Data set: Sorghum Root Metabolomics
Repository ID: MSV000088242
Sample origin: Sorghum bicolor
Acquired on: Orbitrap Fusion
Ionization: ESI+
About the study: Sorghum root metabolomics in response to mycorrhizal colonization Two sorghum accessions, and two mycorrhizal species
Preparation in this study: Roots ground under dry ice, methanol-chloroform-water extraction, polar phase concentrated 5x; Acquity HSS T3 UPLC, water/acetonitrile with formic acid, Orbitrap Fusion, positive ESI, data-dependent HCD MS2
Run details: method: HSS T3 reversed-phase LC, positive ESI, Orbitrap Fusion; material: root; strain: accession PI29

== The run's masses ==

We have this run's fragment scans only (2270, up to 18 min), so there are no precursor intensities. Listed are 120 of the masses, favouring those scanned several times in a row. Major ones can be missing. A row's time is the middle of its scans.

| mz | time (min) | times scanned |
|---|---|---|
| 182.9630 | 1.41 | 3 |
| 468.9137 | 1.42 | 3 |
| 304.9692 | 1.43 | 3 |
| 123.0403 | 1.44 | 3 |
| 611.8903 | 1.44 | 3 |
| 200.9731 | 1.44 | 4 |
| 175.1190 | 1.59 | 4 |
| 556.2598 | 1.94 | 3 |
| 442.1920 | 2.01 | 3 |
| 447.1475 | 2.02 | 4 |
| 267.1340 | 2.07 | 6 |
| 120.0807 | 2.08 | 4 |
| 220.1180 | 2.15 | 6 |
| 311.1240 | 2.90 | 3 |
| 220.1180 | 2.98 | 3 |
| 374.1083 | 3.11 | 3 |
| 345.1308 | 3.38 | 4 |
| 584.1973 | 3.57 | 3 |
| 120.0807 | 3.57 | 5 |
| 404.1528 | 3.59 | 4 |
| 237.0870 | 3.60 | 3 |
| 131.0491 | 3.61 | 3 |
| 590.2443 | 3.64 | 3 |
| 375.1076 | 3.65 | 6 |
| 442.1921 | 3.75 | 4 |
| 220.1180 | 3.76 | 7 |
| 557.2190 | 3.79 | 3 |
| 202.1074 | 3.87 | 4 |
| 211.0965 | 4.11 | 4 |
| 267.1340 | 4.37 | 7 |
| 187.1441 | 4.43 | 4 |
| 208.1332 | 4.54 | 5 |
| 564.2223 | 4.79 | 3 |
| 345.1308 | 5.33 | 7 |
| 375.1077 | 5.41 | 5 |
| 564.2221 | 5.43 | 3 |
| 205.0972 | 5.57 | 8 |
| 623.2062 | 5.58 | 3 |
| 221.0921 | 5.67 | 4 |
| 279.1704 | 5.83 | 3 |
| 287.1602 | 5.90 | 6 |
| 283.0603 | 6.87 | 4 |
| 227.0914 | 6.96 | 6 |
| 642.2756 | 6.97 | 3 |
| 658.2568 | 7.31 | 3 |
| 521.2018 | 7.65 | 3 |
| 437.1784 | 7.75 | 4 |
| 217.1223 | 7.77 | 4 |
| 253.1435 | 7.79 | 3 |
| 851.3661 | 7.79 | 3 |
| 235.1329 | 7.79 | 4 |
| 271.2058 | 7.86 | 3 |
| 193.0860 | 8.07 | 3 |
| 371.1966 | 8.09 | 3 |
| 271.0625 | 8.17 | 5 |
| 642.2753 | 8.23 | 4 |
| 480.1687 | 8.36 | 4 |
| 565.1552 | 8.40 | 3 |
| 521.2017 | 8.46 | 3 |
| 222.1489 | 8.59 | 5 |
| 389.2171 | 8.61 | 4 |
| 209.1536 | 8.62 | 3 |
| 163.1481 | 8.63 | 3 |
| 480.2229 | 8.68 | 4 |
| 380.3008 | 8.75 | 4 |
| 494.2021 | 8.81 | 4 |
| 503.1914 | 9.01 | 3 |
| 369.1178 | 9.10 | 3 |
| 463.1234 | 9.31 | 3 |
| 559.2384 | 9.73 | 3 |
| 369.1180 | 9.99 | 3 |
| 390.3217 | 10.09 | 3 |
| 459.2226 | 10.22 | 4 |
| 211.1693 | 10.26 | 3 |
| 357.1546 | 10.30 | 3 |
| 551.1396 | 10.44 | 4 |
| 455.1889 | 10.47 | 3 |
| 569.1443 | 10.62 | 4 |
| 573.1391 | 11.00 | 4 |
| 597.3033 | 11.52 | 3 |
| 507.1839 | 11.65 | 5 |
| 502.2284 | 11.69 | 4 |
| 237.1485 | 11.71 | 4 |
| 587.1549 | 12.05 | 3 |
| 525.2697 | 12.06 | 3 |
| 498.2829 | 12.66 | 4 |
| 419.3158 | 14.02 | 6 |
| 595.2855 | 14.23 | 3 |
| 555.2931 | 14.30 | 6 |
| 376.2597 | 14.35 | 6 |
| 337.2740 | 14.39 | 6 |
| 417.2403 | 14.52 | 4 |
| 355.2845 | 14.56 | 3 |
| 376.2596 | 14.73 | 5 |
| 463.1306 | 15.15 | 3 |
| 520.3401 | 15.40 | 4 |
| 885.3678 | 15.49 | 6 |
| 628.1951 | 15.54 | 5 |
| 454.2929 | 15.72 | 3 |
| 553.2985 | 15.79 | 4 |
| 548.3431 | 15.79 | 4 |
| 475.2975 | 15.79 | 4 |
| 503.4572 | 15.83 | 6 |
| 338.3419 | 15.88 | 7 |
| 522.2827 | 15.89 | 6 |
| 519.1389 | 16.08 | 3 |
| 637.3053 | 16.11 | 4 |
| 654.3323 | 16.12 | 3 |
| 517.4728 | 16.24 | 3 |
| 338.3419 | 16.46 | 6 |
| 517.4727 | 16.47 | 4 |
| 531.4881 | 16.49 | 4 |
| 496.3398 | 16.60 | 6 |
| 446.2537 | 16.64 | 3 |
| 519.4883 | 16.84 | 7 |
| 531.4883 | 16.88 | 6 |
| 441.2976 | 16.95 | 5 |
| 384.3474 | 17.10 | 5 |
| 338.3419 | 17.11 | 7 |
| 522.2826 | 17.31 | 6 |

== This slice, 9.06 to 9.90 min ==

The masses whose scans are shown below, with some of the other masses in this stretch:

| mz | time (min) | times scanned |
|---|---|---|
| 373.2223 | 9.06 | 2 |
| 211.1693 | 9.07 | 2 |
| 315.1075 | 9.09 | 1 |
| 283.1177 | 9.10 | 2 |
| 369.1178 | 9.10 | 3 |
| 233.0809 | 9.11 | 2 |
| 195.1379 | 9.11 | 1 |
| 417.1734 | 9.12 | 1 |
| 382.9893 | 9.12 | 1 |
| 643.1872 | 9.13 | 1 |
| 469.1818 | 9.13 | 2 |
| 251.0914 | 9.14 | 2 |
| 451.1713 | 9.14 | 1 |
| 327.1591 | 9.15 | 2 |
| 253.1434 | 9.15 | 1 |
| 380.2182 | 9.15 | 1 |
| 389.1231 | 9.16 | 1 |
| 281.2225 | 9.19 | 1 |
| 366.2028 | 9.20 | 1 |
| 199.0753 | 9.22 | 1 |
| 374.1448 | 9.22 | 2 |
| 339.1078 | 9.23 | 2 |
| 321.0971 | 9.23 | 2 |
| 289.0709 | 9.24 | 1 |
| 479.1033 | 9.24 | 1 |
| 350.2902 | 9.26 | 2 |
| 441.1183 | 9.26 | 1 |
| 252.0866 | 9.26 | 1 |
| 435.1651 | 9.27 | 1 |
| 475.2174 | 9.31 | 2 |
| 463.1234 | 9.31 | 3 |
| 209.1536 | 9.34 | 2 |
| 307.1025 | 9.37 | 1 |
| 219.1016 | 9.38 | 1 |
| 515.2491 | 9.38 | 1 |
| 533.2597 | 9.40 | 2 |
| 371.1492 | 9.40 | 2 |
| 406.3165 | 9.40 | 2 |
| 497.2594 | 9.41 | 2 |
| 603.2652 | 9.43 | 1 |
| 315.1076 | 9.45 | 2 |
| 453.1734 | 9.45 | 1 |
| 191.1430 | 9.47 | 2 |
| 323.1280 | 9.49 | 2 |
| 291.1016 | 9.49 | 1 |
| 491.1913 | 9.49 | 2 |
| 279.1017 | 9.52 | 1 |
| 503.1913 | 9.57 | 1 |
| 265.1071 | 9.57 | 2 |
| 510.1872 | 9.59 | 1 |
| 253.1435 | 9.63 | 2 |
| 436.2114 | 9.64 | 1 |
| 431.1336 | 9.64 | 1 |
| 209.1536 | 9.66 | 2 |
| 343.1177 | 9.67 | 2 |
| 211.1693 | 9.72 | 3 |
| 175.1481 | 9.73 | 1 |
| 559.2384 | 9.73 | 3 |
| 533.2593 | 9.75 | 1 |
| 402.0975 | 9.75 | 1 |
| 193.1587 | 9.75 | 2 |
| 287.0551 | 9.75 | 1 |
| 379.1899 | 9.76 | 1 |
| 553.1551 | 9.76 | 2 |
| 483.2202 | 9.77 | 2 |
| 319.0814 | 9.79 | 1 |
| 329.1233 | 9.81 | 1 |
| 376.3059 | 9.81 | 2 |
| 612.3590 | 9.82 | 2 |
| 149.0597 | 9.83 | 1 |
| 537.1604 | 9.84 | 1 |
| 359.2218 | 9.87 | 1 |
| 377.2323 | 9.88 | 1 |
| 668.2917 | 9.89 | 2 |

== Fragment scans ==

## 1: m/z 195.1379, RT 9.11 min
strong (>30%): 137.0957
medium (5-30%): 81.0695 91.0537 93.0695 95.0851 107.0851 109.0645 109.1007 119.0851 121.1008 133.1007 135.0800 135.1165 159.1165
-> The ion is C12H19O2+.
Annotated peaks: 159.1165 = C12H15+ (loss of 2 H2O); 137.0957 = C9H13O+ (loss of C3H6O); 135.1165 = C10H15+ (loss of C2H4O2); 135.0800 = C9H11O+ (loss of C3H8O); 133.1007 = C10H13+ (loss of C2H6O2); 121.1008 = C9H13+ (loss of C3H6O2); 119.0851 = C9H11+ (loss of C3H8O2); 109.1007 = C8H13+ (loss of C4H6O2); 109.0645 = C7H9O+ (loss of C5H10O); 107.0851 = C8H11+ (loss of C4H8O2); 95.0851 = C7H11+; 93.0695 = C7H9+; 91.0537 = C7H7+; 81.0695 = C6H9+

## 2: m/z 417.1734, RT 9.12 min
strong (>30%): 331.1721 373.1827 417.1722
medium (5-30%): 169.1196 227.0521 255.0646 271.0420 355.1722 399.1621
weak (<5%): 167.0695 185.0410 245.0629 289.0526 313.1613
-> Ion C17H30NaO10+, likely [M+Na]+ of C17H30O10; structure open. Likely class: Fatty Acyls.
Annotated peaks: 417.1722 = C17H30NaO10+ (precursor); 399.1621 = C17H28NaO9+ (loss of H2O); 373.1827 = C16H30NaO8+ (loss of CO2); 355.1722 = C16H28NaO7+ (loss of CH2O3); 331.1721 = C14H28NaO7+ (loss of C3H2O3); 313.1613 = C14H26NaO6+; 289.0526 = C9H14NaO9+; 271.0420 = C9H12NaO8+; 227.0521 = C8H12NaO6+; 169.1196 = C8H18NaO2+

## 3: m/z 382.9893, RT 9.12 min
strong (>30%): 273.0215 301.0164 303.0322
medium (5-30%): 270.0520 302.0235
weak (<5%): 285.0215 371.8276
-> Ion C15H11O8S2+, likely [M+H]+ of C15H10O8S2; structure open.
Annotated peaks: 303.0322 = C15H11O5S+ (loss of SO3); 301.0164 = C15H9O5S+ (loss of H2O3S); 273.0215 = C14H9O4S+; 270.0520 = C15H10O5+•

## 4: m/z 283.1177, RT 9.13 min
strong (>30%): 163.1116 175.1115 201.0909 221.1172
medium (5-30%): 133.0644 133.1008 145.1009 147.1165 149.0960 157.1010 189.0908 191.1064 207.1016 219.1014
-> Ion C14H19O6+, likely [M+H]+ of C14H18O6; structure open.
Annotated peaks: 221.1172 = C13H17O3+ (loss of CH2O3); 219.1014 = C13H15O3+ (loss of CH2O2 + H2O); 207.1016 = C12H15O3+ (loss of C2H4O3); 201.0909 = C13H13O2+; 191.1064 = C12H15O2+ (loss of C2H4O4); 189.0908 = C12H13O2+ (loss of C2H6O4); 175.1115 = C12H15O+; 163.1116 = C11H15O+; 157.1010 = C12H13+; 149.0960 = C10H13O+; 147.1165 = C11H15+; 145.1009 = C11H13+; 133.1008 = C10H13+; 133.0644 = C9H9O+

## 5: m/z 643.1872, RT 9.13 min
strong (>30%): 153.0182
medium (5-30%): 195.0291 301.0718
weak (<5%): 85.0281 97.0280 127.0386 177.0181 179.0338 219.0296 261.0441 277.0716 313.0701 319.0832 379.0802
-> The ion is C28H35O17+.
Annotated peaks: 195.0291 = C9H7O5+; 153.0182 = C7H5O4+

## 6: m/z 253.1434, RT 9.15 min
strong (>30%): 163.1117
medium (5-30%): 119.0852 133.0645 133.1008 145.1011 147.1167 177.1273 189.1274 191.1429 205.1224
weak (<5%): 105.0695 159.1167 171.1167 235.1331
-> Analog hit: Lychnopholic acid | C=C1CCC=C(C(=O)O)CC(O)C2C1CC2(C)C | [M+H]+ | delta +1.9793 | +O -CH2. Formula C14H20O4, [M+H]+. The formula is firmer than the structure.
Annotated peaks: 235.1331 = C14H19O3+ (loss of H2O); 205.1224 = C13H17O2+ (loss of CH4O2); 191.1429 = C13H19O+ (loss of CH2O3); 189.1274 = C13H17O+ (loss of CH2O2 + H2O); 177.1273 = C12H17O+ (loss of C2H4O3); 171.1167 = C13H15+; 163.1117 = C11H15O+ (loss of C3H6O3); 159.1167 = C12H15+ (loss of C2H6O4); 147.1167 = C11H15+; 145.1011 = C11H13+; 133.1008 = C10H13+; 133.0645 = C9H9O+; 119.0852 = C9H11+

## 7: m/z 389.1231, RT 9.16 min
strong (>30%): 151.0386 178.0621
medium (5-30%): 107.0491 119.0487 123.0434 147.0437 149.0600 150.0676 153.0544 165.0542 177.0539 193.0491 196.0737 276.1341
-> Ion C20H21O8+, likely [M+H]+ of C20H20O8; structure open.
Annotated peaks: 193.0491 = C10H9O4+; 178.0621 = C10H10O3+•; 177.0539 = C10H9O3+; 165.0542 = C9H9O3+; 153.0544 = C8H9O3+; 151.0386 = C8H7O3+; 149.0600 = C9H9O2+; 147.0437 = C9H7O2+; 123.0434 = C7H7O2+; 119.0487 = C8H7O+; 107.0491 = C7H7O+
Chance of each structure for C20H20O8 [M+H]+: COc1cc(C2Oc3cc(C=CC=O)cc(OC)c3OC2CO)cc(O)c1O, p=0.16; other, p=0.84

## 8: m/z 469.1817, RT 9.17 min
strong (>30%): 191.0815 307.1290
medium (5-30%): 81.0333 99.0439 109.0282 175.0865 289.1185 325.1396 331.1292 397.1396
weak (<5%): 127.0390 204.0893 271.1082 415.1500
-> Ion formula probably C21H29N2O10+.
Annotated peaks: 307.1290 = C15H19N2O5+; 289.1185 = C15H17N2O4+; 191.0815 = C10H11N2O2+; 175.0865 = C10H11N2O+; 109.0282 = C6H5O2+; 99.0439 = C5H7O2+; 81.0333 = C5H5O+

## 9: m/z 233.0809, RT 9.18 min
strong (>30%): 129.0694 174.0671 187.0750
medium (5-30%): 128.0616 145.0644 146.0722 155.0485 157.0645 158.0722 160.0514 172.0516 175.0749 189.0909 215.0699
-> The ion is C13H13O4+. May be an in-source fragment.
Annotated peaks: 215.0699 = C13H11O3+ (loss of H2O); 189.0909 = C12H13O2+ (loss of CO2); 187.0750 = C12H11O2+ (loss of CH2O2); 175.0749 = C11H11O2+ (loss of C2H2O2); 174.0671 = C11H10O2+•; 172.0516 = C11H8O2+•; 160.0514 = C10H8O2+•; 158.0722 = C11H10O+•; 157.0645 = C11H9O+ (loss of C2H4O3); 155.0485 = C11H7O+ (loss of C2H6O3); 146.0722 = C10H10O+•; 145.0644 = C10H9O+ (loss of C3H4O3); 129.0694 = C10H9+; 128.0616 = C10H8+•

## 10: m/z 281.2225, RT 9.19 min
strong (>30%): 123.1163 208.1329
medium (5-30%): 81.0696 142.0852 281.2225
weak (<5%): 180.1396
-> Ion C16H29N2O2+, likely [M+H]+ of C16H28N2O2; structure open.
Annotated peaks: 281.2225 = C16H29N2O2+ (precursor); 208.1329 = C12H18NO2+ (loss of C4H11N); 142.0852 = C7H12NO2+; 123.1163 = C9H15+; 81.0696 = C6H9+
Chance of each structure for C16H28N2O2 [M+H]+: CC(C)C1CC(=O)N(C2CC(C)(C)NC(C)(C)C2)C1=O, p=0.23; CCCC1CC(=O)N(C2CC(C)(C)NC(C)(C)C2)C1=O, p=0.08; other, p=0.69

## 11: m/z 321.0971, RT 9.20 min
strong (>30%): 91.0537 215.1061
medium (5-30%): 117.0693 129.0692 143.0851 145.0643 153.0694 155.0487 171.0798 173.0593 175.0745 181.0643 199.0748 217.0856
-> Ion formula probably C16H17O7+.
Annotated peaks: 217.0856 = C13H13O3+; 215.1061 = C14H15O2+; 199.0748 = C13H11O2+; 181.0643 = C13H9O+; 175.0745 = C11H11O2+; 173.0593 = C11H9O2+; 171.0798 = C12H11O+; 155.0487 = C11H7O+; 153.0694 = C12H9+; 145.0643 = C10H9O+; 143.0851 = C11H11+; 129.0692 = C10H9+; 117.0693 = C9H9+; 91.0537 = C7H7+

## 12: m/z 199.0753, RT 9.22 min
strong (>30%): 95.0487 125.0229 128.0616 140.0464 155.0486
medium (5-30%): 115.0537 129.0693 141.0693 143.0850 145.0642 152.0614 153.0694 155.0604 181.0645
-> Ion formula probably C13H11O2+. This spectrum alone may not be enough to confirm it.
Annotated peaks: 181.0645 = C13H9O+ (loss of H2O); 155.0486 = C11H7O+ (loss of C2H4O); 153.0694 = C12H9+ (loss of CH2O2); 152.0614 = C12H8+•; 145.0642 = C10H9O+ (loss of C3H2O); 143.0850 = C11H11+ (loss of C2O2); 141.0693 = C11H9+ (loss of C2H2O2); 129.0693 = C10H9+ (loss of C3H2O2); 128.0616 = C10H8+•; 115.0537 = C9H7+ (loss of C4H4O2); 95.0487 = C6H7O+

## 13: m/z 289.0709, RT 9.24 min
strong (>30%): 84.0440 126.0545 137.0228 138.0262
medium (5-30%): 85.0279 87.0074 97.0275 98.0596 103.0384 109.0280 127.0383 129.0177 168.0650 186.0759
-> The ion is C15H13O6+. This scan alone may not settle the call. Much of the strong signal is not assigned to this ion.

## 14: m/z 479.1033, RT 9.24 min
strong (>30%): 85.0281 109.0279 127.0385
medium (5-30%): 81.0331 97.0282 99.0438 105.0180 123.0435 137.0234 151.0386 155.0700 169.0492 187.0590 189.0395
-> Ion C18H23O15+, likely [M+H]+ of C18H22O15; structure open.
Annotated peaks: 189.0395 = C7H9O6+; 187.0590 = C8H11O5+; 169.0492 = C8H9O4+; 155.0700 = C8H11O3+; 151.0386 = C8H7O3+; 137.0234 = C7H5O3+; 127.0385 = C6H7O3+; 123.0435 = C7H7O2+; 109.0279 = C6H5O2+; 105.0180 = C3H5O4+; 99.0438 = C5H7O2+; 97.0282 = C5H5O2+; 85.0281 = C4H5O2+; 81.0331 = C5H5O+

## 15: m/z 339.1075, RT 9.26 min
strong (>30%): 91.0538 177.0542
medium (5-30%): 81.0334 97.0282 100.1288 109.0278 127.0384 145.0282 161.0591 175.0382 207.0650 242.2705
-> The ion is C16H19O8+.
Annotated peaks: 207.0650 = C11H11O4+; 177.0542 = C10H9O3+; 175.0382 = C10H7O3+; 161.0591 = C10H9O2+; 145.0282 = C9H5O2+; 127.0384 = C6H7O3+; 109.0278 = C6H5O2+; 97.0282 = C5H5O2+; 91.0538 = C7H7+; 81.0334 = C5H5O+

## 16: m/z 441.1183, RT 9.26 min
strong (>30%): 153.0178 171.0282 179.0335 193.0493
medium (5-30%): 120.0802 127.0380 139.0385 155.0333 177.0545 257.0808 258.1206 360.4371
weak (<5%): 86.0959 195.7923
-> Fragments with one fitting formula: 171.0282 C7H7O5+, 155.0333 C7H7O4+, 139.0385 C7H7O3+, 120.0802 C8H10N+.

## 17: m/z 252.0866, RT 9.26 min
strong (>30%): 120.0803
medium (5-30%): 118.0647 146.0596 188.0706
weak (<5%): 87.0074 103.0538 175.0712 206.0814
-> [M+H]+ of C12H13NO5; best candidate, uncertain: n-carboxyacetyl-d-phenylalanine, O=C(O)CC(=O)NC(Cc1ccccc1)C(=O)O.
Annotated peaks: 188.0706 = C11H10NO2+ (loss of CH2O2 + H2O); 146.0596 = C9H8NO+; 120.0803 = C8H10N+; 118.0647 = C8H8N+
Chance of each structure for C12H13NO5 [M+H]+: n-carboxyacetyl-d-phenylalanine, O=C(O)CC(=O)NC(Cc1ccccc1)C(=O)O, p=0.52; other, p=0.48

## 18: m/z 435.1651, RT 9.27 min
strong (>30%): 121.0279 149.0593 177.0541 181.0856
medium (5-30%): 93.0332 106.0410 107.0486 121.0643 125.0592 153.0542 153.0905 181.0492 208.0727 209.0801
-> The ion is C22H27O9+.
Annotated peaks: 209.0801 = C11H13O4+; 208.0727 = C11H12O4+•; 181.0856 = C10H13O3+; 181.0492 = C9H9O4+; 177.0541 = C10H9O3+; 153.0905 = C9H13O2+; 153.0542 = C8H9O3+; 149.0593 = C9H9O2+; 125.0592 = C7H9O2+; 121.0643 = C8H9O+; 121.0279 = C7H5O2+; 107.0486 = C7H7O+; 93.0332 = C6H5O+
Chance of each structure for C22H26O9 [M+H]+: Inflatin D, COc1cc(=O)oc2c1C(OC1OC(C)C(C)c3oc(=O)cc(OC)c31)OC(C)C2C, p=0.12; other, p=0.88

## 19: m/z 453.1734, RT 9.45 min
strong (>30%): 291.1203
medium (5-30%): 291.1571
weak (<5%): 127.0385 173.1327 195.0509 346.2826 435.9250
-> Ion C20H30NaO10+, likely [M+Na]+ of C20H30O10; structure open. This ion alone may not settle the call.
Annotated peaks: 291.1203 = C14H20NaO5+; 127.0385 = C6H7O3+

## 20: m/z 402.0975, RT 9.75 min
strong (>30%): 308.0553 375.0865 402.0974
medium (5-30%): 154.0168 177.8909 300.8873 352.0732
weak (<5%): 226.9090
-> Neutral losses: HCN to 375.0865. Formula candidates: C13H25NO9PS+ 0.09.

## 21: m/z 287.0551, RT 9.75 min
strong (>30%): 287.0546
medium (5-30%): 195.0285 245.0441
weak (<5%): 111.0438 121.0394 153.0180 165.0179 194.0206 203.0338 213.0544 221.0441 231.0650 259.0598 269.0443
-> The ion is C15H11O6+.
Annotated peaks: 287.0546 = C15H11O6+ (precursor); 269.0443 = C15H9O5+ (loss of H2O); 259.0598 = C14H11O5+ (loss of CO); 245.0441 = C13H9O5+ (loss of C2H2O); 195.0285 = C9H7O5+ (loss of C6H4O); 165.0179 = C8H5O4+; 153.0180 = C7H5O4+

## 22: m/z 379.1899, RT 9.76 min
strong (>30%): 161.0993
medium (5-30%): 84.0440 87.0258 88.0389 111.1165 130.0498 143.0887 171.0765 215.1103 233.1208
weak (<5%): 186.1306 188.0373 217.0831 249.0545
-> Ion C16H31N2O6S+, likely [M+H]+ of C16H30N2O6S; structure open.
Annotated peaks: 233.1208 = C11H21O3S+; 215.1103 = C11H19O2S+; 188.0373 = C7H10NO3S+; 171.0765 = C7H11N2O3+; 161.0993 = C8H17OS+; 143.0887 = C8H15S+; 130.0498 = C5H8NO3+; 111.1165 = C8H15+; 88.0389 = C3H6NO2+; 87.0258 = C4H7S+; 84.0440 = C4H6NO+

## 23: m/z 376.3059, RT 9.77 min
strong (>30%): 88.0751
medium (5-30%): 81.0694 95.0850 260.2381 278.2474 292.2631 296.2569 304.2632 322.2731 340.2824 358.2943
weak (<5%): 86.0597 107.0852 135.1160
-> Ion C20H42NO5+, likely [M+H]+ of C20H41NO5; structure open.
Annotated peaks: 358.2943 = C20H40NO4+ (loss of H2O); 322.2731 = C20H36NO2+ (loss of 3 H2O); 304.2632 = C20H34NO+; 296.2569 = C18H34NO2+; 292.2631 = C19H34NO+; 278.2474 = C18H32NO+; 95.0850 = C7H11+; 88.0751 = C4H10NO+; 81.0694 = C6H9+

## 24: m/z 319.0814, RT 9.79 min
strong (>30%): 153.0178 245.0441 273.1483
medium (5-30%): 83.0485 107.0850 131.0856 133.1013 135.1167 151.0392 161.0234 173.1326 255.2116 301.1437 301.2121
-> Ion C16H15O7+, likely [M+H]+ of C16H14O7; structure open.
Annotated peaks: 245.0441 = C13H9O5+ (loss of C3H6O2); 161.0234 = C9H5O3+; 153.0178 = C7H5O4+; 151.0392 = C8H7O3+; 131.0856 = C10H11+; 107.0850 = C8H11+; 83.0485 = C5H7O+
Chance of each structure for C16H14O7 [M+H]+: COC1(O)C=CC(=C2CC(=O)c3c(O)cc(O)cc3O2)C=C1O, p=0.21; COC1(c2ccc(O)c(O)c2)CC(=O)c2c(O)cc(O)cc2O1 (in silico), p=0.04; other, p=0.75

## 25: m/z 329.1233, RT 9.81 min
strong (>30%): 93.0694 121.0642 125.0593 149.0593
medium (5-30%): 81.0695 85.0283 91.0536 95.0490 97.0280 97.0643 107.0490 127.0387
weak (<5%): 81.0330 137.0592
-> The ion is C15H21O8+.
Annotated peaks: 149.0593 = C9H9O2+; 137.0592 = C8H9O2+; 127.0387 = C6H7O3+; 125.0593 = C7H9O2+; 121.0642 = C8H9O+; 107.0490 = C7H7O+; 97.0643 = C6H9O+; 97.0280 = C5H5O2+; 95.0490 = C6H7O+; 93.0694 = C7H9+; 91.0536 = C7H7+; 85.0283 = C4H5O2+; 81.0695 = C6H9+; 81.0330 = C5H5O+
Chance of each structure for C15H22O9 [M+H-H2O]+: aucubin, OCC1=CC(O)C2C=COC(OC3OC(CO)C(O)C(O)C3O)C12, p=0.49; other, p=0.51

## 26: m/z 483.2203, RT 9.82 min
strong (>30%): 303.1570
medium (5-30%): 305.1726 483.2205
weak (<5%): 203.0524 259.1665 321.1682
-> Ion C22H36NaO10+, likely [M+Na]+ of C22H36O10; structure open.

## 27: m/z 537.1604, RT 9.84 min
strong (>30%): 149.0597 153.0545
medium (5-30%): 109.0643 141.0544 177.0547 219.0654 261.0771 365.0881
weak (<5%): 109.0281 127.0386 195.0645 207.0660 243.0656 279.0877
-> Ion C25H29O13+, likely [M+H]+ of C25H28O13; structure open.
Annotated peaks: 219.0654 = C12H11O4+; 177.0547 = C10H9O3+; 153.0545 = C8H9O3+; 149.0597 = C9H9O2+; 141.0544 = C7H9O3+; 109.0643 = C7H9O+

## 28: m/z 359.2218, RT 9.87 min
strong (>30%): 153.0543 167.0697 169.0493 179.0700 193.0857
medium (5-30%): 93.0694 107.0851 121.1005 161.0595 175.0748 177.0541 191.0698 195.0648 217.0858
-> The ion is C22H31O4+.
Annotated peaks: 217.0858 = C13H13O3+; 195.0648 = C10H11O4+; 193.0857 = C11H13O3+; 191.0698 = C11H11O3+; 179.0700 = C10H11O3+; 177.0541 = C10H9O3+; 175.0748 = C11H11O2+; 169.0493 = C8H9O4+; 167.0697 = C9H11O3+; 161.0595 = C10H9O2+; 153.0543 = C8H9O3+; 121.1005 = C9H13+; 107.0851 = C8H11+; 93.0694 = C7H9+

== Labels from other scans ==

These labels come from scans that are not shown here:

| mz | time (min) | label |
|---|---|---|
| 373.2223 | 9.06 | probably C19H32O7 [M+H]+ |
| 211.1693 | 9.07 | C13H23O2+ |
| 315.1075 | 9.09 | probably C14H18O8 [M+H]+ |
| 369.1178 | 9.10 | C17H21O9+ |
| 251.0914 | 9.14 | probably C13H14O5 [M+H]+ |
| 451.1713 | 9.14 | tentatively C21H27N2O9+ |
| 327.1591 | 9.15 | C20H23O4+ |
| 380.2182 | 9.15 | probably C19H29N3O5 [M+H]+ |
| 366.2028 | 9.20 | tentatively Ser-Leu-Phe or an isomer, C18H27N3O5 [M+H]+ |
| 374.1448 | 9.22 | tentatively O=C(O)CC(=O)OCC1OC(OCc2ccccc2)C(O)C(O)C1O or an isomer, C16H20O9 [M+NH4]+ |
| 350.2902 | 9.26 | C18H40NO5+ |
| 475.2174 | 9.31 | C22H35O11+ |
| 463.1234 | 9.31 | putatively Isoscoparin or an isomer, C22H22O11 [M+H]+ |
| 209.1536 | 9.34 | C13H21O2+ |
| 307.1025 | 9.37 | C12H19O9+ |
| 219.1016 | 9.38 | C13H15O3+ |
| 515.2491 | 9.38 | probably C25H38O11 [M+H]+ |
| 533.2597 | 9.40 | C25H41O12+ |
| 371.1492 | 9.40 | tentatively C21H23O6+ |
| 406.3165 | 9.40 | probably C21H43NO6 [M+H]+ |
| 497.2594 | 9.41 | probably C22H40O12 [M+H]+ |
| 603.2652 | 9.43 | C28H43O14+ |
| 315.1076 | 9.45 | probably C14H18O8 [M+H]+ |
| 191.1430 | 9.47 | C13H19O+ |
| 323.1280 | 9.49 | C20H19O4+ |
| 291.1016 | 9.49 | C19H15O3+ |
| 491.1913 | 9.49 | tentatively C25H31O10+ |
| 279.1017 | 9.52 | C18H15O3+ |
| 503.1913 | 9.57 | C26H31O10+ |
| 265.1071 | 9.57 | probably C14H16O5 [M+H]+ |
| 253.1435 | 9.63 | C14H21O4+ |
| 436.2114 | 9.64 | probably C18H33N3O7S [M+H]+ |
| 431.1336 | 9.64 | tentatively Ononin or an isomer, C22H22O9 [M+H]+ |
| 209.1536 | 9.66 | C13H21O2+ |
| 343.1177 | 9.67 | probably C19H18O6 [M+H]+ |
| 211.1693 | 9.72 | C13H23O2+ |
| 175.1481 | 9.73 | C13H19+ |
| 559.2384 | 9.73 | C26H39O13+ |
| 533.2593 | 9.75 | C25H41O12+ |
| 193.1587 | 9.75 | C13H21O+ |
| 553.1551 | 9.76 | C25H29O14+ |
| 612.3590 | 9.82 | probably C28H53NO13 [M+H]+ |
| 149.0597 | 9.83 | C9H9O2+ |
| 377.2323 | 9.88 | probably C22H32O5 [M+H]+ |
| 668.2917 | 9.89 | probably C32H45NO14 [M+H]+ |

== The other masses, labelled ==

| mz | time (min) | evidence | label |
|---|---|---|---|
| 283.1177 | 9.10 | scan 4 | probably C14H18O6 [M+H]+ |
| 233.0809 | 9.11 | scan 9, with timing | probably [M+H-H2O]+ of the molecule that gives 251.0914 (C13H14O5) |
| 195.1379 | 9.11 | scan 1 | C12H19O2+ |
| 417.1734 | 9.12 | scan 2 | probably C17H30O10 [M+Na]+ |
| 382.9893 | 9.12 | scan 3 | probably C15H10O8S2 [M+H]+ |
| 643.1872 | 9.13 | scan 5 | C28H35O17+ |
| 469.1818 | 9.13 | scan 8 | tentatively C21H29N2O10+ |
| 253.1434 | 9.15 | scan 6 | probably C14H20O4 [M+H]+ |
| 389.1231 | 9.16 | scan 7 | probably C20H20O8 [M+H]+ |
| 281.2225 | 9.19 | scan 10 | probably C16H28N2O2 [M+H]+ |
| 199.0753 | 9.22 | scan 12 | tentatively C13H11O2+ |
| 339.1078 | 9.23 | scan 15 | C16H19O8+ |
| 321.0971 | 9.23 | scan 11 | tentatively C16H17O7+ |
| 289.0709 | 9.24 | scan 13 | probably C15H13O6+ (the spectrum may be mixed) |
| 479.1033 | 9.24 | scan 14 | probably C18H22O15 [M+H]+ |
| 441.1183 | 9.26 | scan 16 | unknown |
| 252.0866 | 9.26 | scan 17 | tentatively n-carboxyacetyl-d-phenylalanine, C12H13NO5 [M+H]+ |
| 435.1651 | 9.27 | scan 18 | C22H27O9+ |
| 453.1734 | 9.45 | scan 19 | probably C20H30O10 [M+Na]+ |
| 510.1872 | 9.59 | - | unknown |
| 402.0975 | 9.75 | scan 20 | unknown |
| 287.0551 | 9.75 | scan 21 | C15H11O6+ |
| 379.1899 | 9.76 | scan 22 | probably C16H30N2O6S [M+H]+ |
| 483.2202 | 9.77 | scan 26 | probably C22H36O10 [M+Na]+ |
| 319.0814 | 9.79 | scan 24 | probably C16H14O7 [M+H]+ |
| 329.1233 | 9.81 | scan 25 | C15H21O8+ |
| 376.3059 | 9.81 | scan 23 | probably C20H41NO5 [M+H]+ |
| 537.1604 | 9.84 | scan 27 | probably C25H28O13 [M+H]+ |
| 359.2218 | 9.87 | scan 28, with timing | probably [M+H-H2O]+ of the molecule that gives 377.2323 (C22H32O5) |

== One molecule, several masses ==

- At 9.14 min, 2 masses probably come from one molecule, C13H14O5: 251.0914 [M+H]+ and 233.0809 [M+H-H2O]+.
- At 9.88 min, 2 masses probably come from one molecule, C22H32O5: 377.2323 [M+H]+ and 359.2218 [M+H-H2O]+.